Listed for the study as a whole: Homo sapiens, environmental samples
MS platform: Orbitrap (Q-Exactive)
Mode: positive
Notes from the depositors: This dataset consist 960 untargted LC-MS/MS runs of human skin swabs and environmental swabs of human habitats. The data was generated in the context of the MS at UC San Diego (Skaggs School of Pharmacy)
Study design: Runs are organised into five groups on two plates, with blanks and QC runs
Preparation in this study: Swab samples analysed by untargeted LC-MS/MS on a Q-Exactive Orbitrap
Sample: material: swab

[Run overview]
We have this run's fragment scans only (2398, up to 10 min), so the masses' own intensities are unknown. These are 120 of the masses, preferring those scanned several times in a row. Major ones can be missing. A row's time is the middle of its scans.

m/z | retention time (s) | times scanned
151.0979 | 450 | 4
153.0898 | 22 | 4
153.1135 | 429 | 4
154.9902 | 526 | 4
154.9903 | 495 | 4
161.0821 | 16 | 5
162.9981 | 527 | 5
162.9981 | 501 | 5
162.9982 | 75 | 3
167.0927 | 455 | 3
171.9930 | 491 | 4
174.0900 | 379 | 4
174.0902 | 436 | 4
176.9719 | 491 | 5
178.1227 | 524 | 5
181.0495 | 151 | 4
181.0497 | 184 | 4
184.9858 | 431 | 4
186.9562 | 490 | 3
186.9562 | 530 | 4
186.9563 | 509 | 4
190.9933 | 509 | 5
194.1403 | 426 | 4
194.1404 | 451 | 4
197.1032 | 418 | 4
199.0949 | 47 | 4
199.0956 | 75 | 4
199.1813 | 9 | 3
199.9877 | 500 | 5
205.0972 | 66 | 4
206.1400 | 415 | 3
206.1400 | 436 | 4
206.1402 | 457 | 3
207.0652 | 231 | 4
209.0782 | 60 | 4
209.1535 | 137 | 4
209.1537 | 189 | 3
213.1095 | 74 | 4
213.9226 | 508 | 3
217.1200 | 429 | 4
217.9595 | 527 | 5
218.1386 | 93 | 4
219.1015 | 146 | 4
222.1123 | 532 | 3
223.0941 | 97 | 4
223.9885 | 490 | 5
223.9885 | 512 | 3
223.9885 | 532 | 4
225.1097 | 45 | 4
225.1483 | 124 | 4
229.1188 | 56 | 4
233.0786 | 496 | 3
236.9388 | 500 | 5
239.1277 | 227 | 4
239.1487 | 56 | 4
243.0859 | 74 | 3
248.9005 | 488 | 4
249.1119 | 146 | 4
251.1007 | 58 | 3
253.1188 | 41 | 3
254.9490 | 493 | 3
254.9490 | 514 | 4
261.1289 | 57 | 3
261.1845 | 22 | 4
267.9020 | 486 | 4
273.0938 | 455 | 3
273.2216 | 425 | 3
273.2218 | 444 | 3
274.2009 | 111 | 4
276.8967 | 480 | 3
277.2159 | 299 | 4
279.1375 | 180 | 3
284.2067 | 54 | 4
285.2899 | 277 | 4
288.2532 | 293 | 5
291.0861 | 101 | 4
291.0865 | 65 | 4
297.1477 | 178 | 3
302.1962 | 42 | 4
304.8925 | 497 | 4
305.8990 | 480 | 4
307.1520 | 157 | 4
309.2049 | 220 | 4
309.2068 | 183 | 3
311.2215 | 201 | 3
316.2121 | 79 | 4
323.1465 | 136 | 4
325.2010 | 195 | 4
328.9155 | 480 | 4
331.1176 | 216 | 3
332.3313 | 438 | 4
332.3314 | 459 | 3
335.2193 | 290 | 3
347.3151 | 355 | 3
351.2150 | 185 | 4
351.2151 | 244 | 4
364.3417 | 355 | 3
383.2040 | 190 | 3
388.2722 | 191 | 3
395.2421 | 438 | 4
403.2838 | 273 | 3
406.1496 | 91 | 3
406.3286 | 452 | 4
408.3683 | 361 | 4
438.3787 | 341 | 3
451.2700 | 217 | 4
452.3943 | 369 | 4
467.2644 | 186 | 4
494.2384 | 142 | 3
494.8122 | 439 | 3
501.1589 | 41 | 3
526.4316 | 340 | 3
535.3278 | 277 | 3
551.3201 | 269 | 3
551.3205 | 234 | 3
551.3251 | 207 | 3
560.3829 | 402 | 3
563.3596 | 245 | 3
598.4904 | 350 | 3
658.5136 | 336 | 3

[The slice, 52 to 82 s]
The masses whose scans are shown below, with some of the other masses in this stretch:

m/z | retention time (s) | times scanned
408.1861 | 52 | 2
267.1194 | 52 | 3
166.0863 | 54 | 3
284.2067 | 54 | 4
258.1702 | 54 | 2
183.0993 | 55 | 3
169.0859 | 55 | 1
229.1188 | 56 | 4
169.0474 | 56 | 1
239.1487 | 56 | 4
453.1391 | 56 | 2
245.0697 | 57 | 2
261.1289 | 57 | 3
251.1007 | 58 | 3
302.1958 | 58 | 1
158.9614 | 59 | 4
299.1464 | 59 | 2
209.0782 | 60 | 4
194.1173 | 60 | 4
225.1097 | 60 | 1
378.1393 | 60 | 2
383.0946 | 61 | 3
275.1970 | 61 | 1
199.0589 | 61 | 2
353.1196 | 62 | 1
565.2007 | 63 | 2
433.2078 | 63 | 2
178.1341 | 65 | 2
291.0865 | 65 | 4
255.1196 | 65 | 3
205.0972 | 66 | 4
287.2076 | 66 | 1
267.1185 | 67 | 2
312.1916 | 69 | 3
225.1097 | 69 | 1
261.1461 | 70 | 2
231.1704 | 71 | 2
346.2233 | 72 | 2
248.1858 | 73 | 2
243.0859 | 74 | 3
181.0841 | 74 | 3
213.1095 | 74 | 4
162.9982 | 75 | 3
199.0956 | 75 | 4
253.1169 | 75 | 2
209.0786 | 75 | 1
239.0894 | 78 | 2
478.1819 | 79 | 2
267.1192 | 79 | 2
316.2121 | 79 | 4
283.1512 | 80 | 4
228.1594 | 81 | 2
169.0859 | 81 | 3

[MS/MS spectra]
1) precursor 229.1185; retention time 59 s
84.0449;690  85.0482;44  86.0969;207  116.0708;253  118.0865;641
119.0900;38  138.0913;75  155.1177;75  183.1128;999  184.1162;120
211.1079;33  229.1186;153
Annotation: C10H16N2O4, seen as [M+H]+. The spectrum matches Pyroglutamylvaline, CC(C)C(NC(=O)C1CCC(=O)N1)C(=O)O (MSI level 2).
Peak formulas, by exact mass:
  84.0449: C4H6NO+
  86.0969: C5H12N+
  116.0708: C5H10NO2+
  118.0865: C5H12NO2+
  138.0913: C8H12NO+ (C2H5NO3 lost)
  155.1177: C8H15N2O+ (C2H2O3 lost)
  183.1128: C9H15N2O2+ (CH2O2 lost)
  211.1079: C10H15N2O3+ (H2O lost)
  229.1186: C10H17N2O4+ precursor

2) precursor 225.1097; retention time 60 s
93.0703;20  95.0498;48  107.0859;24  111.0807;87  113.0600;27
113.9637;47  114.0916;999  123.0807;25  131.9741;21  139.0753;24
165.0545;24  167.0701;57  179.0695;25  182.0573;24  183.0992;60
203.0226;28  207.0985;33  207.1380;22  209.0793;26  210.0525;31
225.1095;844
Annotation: Tentative composition C10H18NaO4+. Much of the strong signal is not assigned to this ion.

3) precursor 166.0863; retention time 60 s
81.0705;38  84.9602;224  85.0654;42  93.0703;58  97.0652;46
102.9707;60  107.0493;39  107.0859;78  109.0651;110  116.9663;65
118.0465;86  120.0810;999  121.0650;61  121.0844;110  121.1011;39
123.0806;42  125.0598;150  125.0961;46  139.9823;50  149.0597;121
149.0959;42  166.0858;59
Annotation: C9H12NO2+; most likely C9H11NO2 as [M+H]+. No structure assigned.
Peak formulas, by exact mass:
  85.0654: C5H9O+ (C4H3NO lost)
  93.0703: C7H9+ (C2H3NO2 lost)
  97.0652: C6H9O+ (C3H3NO lost)
  107.0859: C8H11+ (CHNO2 lost)
  109.0651: C7H9O+ (C2H3NO lost)
  120.0810: C8H10N+ (CH2O2 lost)
  121.0650: C8H9O+ (CH3NO lost)
  123.0806: C8H11O+ (HNCO lost)
  125.0598: C7H9O2+ (C2H3N lost)
  149.0597: C9H9O2+ (NH3 lost)
  166.0858: C9H12NO2+ precursor

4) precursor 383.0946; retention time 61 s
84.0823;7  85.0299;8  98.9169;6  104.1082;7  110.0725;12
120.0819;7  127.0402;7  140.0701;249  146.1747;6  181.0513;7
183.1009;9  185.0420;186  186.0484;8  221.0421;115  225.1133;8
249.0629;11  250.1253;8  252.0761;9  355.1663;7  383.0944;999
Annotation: Composition C15H20NaO10+; not identified further.
Peak formulas, by exact mass:
  185.0420: C6H10NaO5+
  221.0421: C9H10NaO5+
  383.0944: C15H20NaO10+ precursor

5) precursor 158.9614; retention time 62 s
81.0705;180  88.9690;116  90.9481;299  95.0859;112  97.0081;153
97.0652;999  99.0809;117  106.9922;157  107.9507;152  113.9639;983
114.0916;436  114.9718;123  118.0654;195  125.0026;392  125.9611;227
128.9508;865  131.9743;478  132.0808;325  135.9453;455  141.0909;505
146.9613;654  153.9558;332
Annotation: Reads as salt cluster ion.

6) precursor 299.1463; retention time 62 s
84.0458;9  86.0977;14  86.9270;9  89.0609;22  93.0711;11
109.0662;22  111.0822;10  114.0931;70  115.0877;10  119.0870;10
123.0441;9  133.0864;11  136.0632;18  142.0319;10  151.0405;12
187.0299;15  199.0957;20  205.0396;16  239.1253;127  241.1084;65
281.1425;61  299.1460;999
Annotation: Losses from the precursor: C2H4O2 to 239.1253. Fragments with one fitting formula: 133.0864 C6H13O3+.

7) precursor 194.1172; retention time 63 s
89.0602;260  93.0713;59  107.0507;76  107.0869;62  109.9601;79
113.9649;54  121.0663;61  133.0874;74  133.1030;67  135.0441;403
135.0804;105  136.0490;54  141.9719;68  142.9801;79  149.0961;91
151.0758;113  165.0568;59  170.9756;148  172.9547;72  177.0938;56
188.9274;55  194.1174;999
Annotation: Composition C11H16NO2+; not identified further.

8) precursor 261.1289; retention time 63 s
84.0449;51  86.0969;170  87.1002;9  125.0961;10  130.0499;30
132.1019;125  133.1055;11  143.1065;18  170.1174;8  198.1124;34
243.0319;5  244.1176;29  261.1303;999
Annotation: Fragments with one fitting formula: 86.0969 C5H12N+, 84.0449 C4H6NO+.

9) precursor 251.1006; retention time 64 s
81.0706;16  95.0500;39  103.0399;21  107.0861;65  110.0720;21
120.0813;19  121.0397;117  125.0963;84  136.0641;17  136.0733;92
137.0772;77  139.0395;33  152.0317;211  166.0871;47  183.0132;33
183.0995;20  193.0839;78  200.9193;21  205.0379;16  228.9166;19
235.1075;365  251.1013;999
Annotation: Appears at about the same time as scan 1, and the two masses fit one molecule, C10H16N2O4, as [M+H]+ there and [M+Na]+ here. That would make the ion C10H16N2NaO4+.
Candidates for C10H16N2O4 [M+Na]+, with the chance of each:
  3-(3,6-dioxo-5-propan-2-ylpiperazin-2-yl)propanoic acid, CC(C)C1NC(=O)C(CCC(=O)O)NC1=O, p=0.23
  something else, p=0.77
Peak formulas, by exact mass:
  81.0706: C6H9+
  95.0500: C6H7O+
  103.0399: C4H7O3+
  107.0861: C8H11+
  120.0813: C8H10N+
  121.0397: C6H5N2O+
  125.0963: C8H13O+
  136.0733: C6H11NNaO+
  139.0395: C7H7O3+
  152.0317: C5H7NNaO3+ (C5H9NO lost)
  166.0871: C9H12NO2+ (CH4NNaO2 lost)
  183.0995: C8H16NaO3+ (C2N2O lost)
  193.0839: C9H14NaO3+ (CH2N2O lost)
  251.1013: C10H16N2NaO4+ precursor

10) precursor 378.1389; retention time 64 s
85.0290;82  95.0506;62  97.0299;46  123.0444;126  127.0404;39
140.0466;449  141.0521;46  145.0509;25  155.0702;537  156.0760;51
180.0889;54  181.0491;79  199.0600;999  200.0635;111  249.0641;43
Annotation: [M+NH4]+ of C15H20O10: Glucosyringic acid, COc1cc(C(=O)O)cc(OC)c1OC1OC(CO)C(O)C(O)C1O, or an isomer much like it. Class: Tannins.
Candidates for C15H20O10 [M+NH4]+, with the chance of each:
  Glucosyringic acid, COc1cc(C(=O)O)cc(OC)c1OC1OC(CO)C(O)C(O)C1O, p=0.40
  Benzoic acid + 1O, 2MeO, O-Hex, COc1cc(C(=O)OC2OC(CO)C(O)C(O)C2O)cc(OC)c1O, p=0.12
  something else, p=0.48
Peak formulas, by exact mass:
  85.0290: C4H5O2+
  123.0444: C7H7O2+
  140.0466: C7H8O3+•
  155.0702: C8H11O3+
  181.0491: C9H9O4+
  199.0600: C9H11O5+

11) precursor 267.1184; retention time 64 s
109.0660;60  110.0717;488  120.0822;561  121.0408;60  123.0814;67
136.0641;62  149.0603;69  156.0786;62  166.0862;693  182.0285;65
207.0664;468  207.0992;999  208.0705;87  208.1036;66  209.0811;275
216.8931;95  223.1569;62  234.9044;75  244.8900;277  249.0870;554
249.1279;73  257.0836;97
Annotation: Fragments with one fitting formula: 123.0814 C8H11O+.

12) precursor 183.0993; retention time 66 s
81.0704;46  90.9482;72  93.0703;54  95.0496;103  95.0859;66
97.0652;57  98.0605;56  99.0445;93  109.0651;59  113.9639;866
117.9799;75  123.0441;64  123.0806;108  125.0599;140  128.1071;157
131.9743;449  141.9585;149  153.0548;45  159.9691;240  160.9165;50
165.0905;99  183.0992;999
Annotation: Tentative composition C6H11N6O+. This scan alone may not settle the call. Much of the strong signal is not assigned to this ion.

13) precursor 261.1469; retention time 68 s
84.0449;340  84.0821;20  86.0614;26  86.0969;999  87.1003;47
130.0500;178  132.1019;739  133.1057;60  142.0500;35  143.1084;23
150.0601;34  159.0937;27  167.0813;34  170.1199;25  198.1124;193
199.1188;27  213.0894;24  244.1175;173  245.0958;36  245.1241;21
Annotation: [M+H]+ of C11H20N2O5; a weak lead is gamma-Glutamylleucine, CC(C)CC(NC(=O)CCC(N)C(=O)O)C(=O)O or something close to it.
Candidates for C11H20N2O5 [M+H]+, with the chance of each:
  gamma-Glutamylleucine, CC(C)CC(NC(=O)CCC(N)C(=O)O)C(=O)O, p=0.38
  gamma-Glu-Ile, CCC(C)C(NC(=O)CCC(N)C(=O)O)C(=O)O, p=0.11
  2-[[(4S)-4-amino-4-carboxybutanoyl]amino]hexanoic acid, CCCCC(NC(=O)CCC(N)C(=O)O)C(=O)O, p=0.03
  something else, p=0.48
Peak formulas, by exact mass:
  84.0449: C4H6NO+
  86.0969: C5H12N+
  130.0500: C5H8NO3+
  132.1019: C6H14NO2+
  198.1124: C10H16NO3+ (CH5NO2 lost)
  244.1175: C11H18NO5+ (NH3 lost)

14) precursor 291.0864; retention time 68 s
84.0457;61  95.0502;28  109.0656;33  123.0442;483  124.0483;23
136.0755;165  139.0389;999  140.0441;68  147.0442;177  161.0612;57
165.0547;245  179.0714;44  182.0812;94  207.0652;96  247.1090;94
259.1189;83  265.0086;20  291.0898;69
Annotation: [M+H]+ of C15H14O6, probably epicatechin, Oc1cc(O)c2c(c1)OC(c1ccc(O)c(O)c1)C(O)C2.
Candidates for C15H14O6 [M+H]+, with the chance of each:
  epicatechin, Oc1cc(O)c2c(c1)OC(c1ccc(O)c(O)c1)C(O)C2, p=0.81
  something else, p=0.19
Peak formulas, by exact mass:
  123.0442: C7H7O2+
  139.0389: C7H7O3+
  147.0442: C9H7O2+
  165.0547: C9H9O3+
  179.0714: C10H11O3+
  207.0652: C11H11O4+ (C4H4O2 lost)
  291.0898: C15H15O6+ precursor

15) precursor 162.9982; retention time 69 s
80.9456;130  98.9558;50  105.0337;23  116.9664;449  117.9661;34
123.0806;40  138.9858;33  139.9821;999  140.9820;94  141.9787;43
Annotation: Reads as inorganic or metal-containing ion.

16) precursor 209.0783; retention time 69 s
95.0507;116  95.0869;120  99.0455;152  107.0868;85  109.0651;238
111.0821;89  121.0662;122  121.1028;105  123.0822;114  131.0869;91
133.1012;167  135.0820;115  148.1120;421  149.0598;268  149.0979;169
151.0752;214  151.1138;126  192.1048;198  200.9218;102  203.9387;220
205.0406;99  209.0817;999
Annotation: Fragments with one fitting formula: 109.0651 C7H9O+.

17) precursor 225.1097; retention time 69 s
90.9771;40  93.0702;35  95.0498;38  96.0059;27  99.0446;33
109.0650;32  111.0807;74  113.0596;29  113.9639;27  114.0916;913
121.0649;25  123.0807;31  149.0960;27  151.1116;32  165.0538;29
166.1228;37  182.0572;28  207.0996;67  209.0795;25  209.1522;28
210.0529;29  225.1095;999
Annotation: Tentative composition C10H18NaO4+. This scan alone may not settle the call.

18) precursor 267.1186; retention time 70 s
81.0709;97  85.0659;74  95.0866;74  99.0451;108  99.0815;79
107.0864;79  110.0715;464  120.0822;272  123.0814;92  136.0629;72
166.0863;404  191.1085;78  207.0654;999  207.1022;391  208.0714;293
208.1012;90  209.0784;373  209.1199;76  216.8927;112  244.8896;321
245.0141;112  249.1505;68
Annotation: Fragments with one fitting formula: 107.0864 C8H11+.

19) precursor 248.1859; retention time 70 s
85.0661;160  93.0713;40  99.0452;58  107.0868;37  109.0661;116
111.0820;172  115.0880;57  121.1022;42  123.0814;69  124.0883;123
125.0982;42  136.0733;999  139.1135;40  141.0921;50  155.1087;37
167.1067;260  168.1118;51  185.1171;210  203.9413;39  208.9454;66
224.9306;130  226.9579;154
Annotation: Tentative composition C12H26NO4+.
Peak formulas, by exact mass:
  99.0452: C5H7O2+
  121.1022: C9H13+
  123.0814: C8H11O+
  167.1067: C10H15O2+
  185.1171: C10H17O3+

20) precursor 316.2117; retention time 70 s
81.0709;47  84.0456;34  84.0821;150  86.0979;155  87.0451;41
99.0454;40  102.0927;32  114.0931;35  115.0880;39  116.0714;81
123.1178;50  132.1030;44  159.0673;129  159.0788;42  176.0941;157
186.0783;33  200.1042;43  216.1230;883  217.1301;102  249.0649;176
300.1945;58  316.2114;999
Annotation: C16H30NO5+; most likely C16H29NO5 as [M+H]+. No structure assigned. This scan alone may not settle the call.
Candidates for C16H29NO5 [M+H]+, with the chance of each:
  COC(=O)CCC(=O)OCCN1C(C)(C)CC(O)CC1(C)C, p=0.31
  C=C(CC(=O)OC)OOCCN1C(C)(C)CC(O)CC1(C)C, p=0.17
  something else, p=0.52
Peak formulas, by exact mass:
  81.0709: C6H9+
  87.0451: C4H7O2+
  116.0714: C5H10NO2+
  123.1178: C9H15+
  132.1030: C6H14NO2+
  159.0673: C10H9NO+•
  216.1230: C10H18NO4+
  316.2114: C16H30NO5+ precursor

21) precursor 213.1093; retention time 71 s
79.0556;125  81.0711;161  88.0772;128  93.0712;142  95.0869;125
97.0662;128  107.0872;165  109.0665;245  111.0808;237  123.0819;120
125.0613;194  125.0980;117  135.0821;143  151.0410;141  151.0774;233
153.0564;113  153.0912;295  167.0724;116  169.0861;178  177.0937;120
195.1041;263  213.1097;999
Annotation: Tentative composition C9H18NaO4+. This spectrum alone may not be enough to confirm it.

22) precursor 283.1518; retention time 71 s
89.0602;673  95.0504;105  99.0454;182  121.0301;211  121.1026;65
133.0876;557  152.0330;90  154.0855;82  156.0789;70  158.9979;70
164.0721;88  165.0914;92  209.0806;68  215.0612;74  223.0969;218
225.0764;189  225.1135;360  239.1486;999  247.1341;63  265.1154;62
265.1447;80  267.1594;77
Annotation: Fragments with one fitting formula: 89.0602 C4H9O2+.

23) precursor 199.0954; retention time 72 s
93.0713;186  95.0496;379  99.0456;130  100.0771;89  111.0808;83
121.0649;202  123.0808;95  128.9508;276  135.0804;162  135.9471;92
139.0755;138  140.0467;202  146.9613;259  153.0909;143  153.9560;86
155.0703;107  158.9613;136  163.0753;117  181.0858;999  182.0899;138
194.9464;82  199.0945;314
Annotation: Formula candidates: C10H15O4+, score 0.82. Top candidate: [M+H]+ of C10H14O4. Under C10H15O4+: peaks explained: 181.0858 C10H13O3+, 163.0753 C10H11O2+, 155.0703 C8H11O3+, 153.0909 C9H13O2+, 139.0755 C8H11O2+, 135.0804 C9H11O+, 123.0808 C8H11O+, 121.0649 C8H9O+, 111.0808 C7H11O+, 95.0496 C6H7O+. Losses from the precursor: H2O to 181.0858, CH2O2 to 153.0909, C2H4O2 to 139.0755, CH2O2 + H2O to 135.0804.

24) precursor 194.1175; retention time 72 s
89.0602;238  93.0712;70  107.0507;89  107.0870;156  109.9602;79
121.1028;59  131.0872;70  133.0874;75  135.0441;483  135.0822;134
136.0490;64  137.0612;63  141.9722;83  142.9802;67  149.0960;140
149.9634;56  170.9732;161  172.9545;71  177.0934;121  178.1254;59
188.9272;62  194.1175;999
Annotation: Composition C11H16NO2+; not identified further. This scan alone may not settle the call.

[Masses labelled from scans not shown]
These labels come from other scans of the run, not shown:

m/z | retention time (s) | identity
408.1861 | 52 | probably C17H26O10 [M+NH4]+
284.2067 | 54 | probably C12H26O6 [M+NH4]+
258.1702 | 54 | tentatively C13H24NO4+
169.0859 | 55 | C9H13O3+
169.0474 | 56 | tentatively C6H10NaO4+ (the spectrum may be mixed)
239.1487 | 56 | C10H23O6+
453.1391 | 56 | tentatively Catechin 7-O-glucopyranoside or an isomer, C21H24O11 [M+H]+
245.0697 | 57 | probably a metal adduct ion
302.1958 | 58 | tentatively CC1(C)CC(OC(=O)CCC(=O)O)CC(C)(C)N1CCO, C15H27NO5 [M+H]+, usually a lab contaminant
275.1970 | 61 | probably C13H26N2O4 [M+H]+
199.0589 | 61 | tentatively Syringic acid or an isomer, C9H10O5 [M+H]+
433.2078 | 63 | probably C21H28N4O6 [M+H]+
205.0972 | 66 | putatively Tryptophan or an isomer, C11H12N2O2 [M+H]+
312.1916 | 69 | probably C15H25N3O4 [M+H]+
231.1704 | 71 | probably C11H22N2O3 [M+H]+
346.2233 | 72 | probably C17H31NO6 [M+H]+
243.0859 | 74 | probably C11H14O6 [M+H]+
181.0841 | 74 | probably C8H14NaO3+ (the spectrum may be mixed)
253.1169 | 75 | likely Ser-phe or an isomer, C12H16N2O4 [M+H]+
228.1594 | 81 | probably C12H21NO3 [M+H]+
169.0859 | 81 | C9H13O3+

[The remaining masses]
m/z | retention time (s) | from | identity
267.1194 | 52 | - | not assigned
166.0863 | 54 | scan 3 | probably C9H11NO2 [M+H]+
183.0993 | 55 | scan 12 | tentatively C6H11N6O+ (the spectrum may be mixed)
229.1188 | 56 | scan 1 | putatively Pyroglutamylvaline, C10H16N2O4 [M+H]+
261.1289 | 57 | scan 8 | not assigned
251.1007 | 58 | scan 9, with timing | probably [M+Na]+ of the molecule that gives 229.1188 (putatively Pyroglutamylvaline)
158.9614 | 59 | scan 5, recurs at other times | probably a salt cluster ion (perhaps background, or a peak's tail)
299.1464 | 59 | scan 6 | not assigned
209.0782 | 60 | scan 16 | not assigned
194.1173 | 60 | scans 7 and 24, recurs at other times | probably C11H16NO2+ (perhaps background, or a peak's tail)
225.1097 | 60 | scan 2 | tentatively C10H18NaO4+ (the spectrum may be mixed)
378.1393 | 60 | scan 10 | Glucosyringic acid or an isomer, C15H20O10 [M+NH4]+
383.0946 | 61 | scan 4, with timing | probably [M+Na]+ of the molecule that gives 378.1393 (Glucosyringic acid or an isomer)
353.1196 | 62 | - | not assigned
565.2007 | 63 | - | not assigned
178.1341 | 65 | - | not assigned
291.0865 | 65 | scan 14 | likely epicatechin, C15H14O6 [M+H]+
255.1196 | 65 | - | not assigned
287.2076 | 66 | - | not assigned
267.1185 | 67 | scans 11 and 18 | not assigned
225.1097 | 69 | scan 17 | tentatively C10H18NaO4+
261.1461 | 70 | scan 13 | tentatively gamma-Glutamylleucine or an isomer, C11H20N2O5 [M+H]+
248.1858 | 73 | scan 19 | tentatively C12H26NO4+
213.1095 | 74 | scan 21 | tentatively C9H18NaO4+
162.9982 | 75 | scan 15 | probably an inorganic or metal-containing ion
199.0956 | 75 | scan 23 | not assigned
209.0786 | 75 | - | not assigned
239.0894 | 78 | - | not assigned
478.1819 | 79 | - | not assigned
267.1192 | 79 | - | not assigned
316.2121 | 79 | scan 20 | probably C16H29NO5 [M+H]+
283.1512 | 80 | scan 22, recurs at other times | not assigned (perhaps background, or a peak's tail)

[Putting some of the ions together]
- At 56 s, 2 masses probably come from one molecule, putatively Pyroglutamylvaline (C10H16N2O4): 229.1188 [M+H]+ and 251.1007 [M+Na]+.
- At 60 s, 2 masses probably come from one molecule, Glucosyringic acid or an isomer (C15H20O10): 378.1393 [M+NH4]+ and 383.0946 [M+Na]+.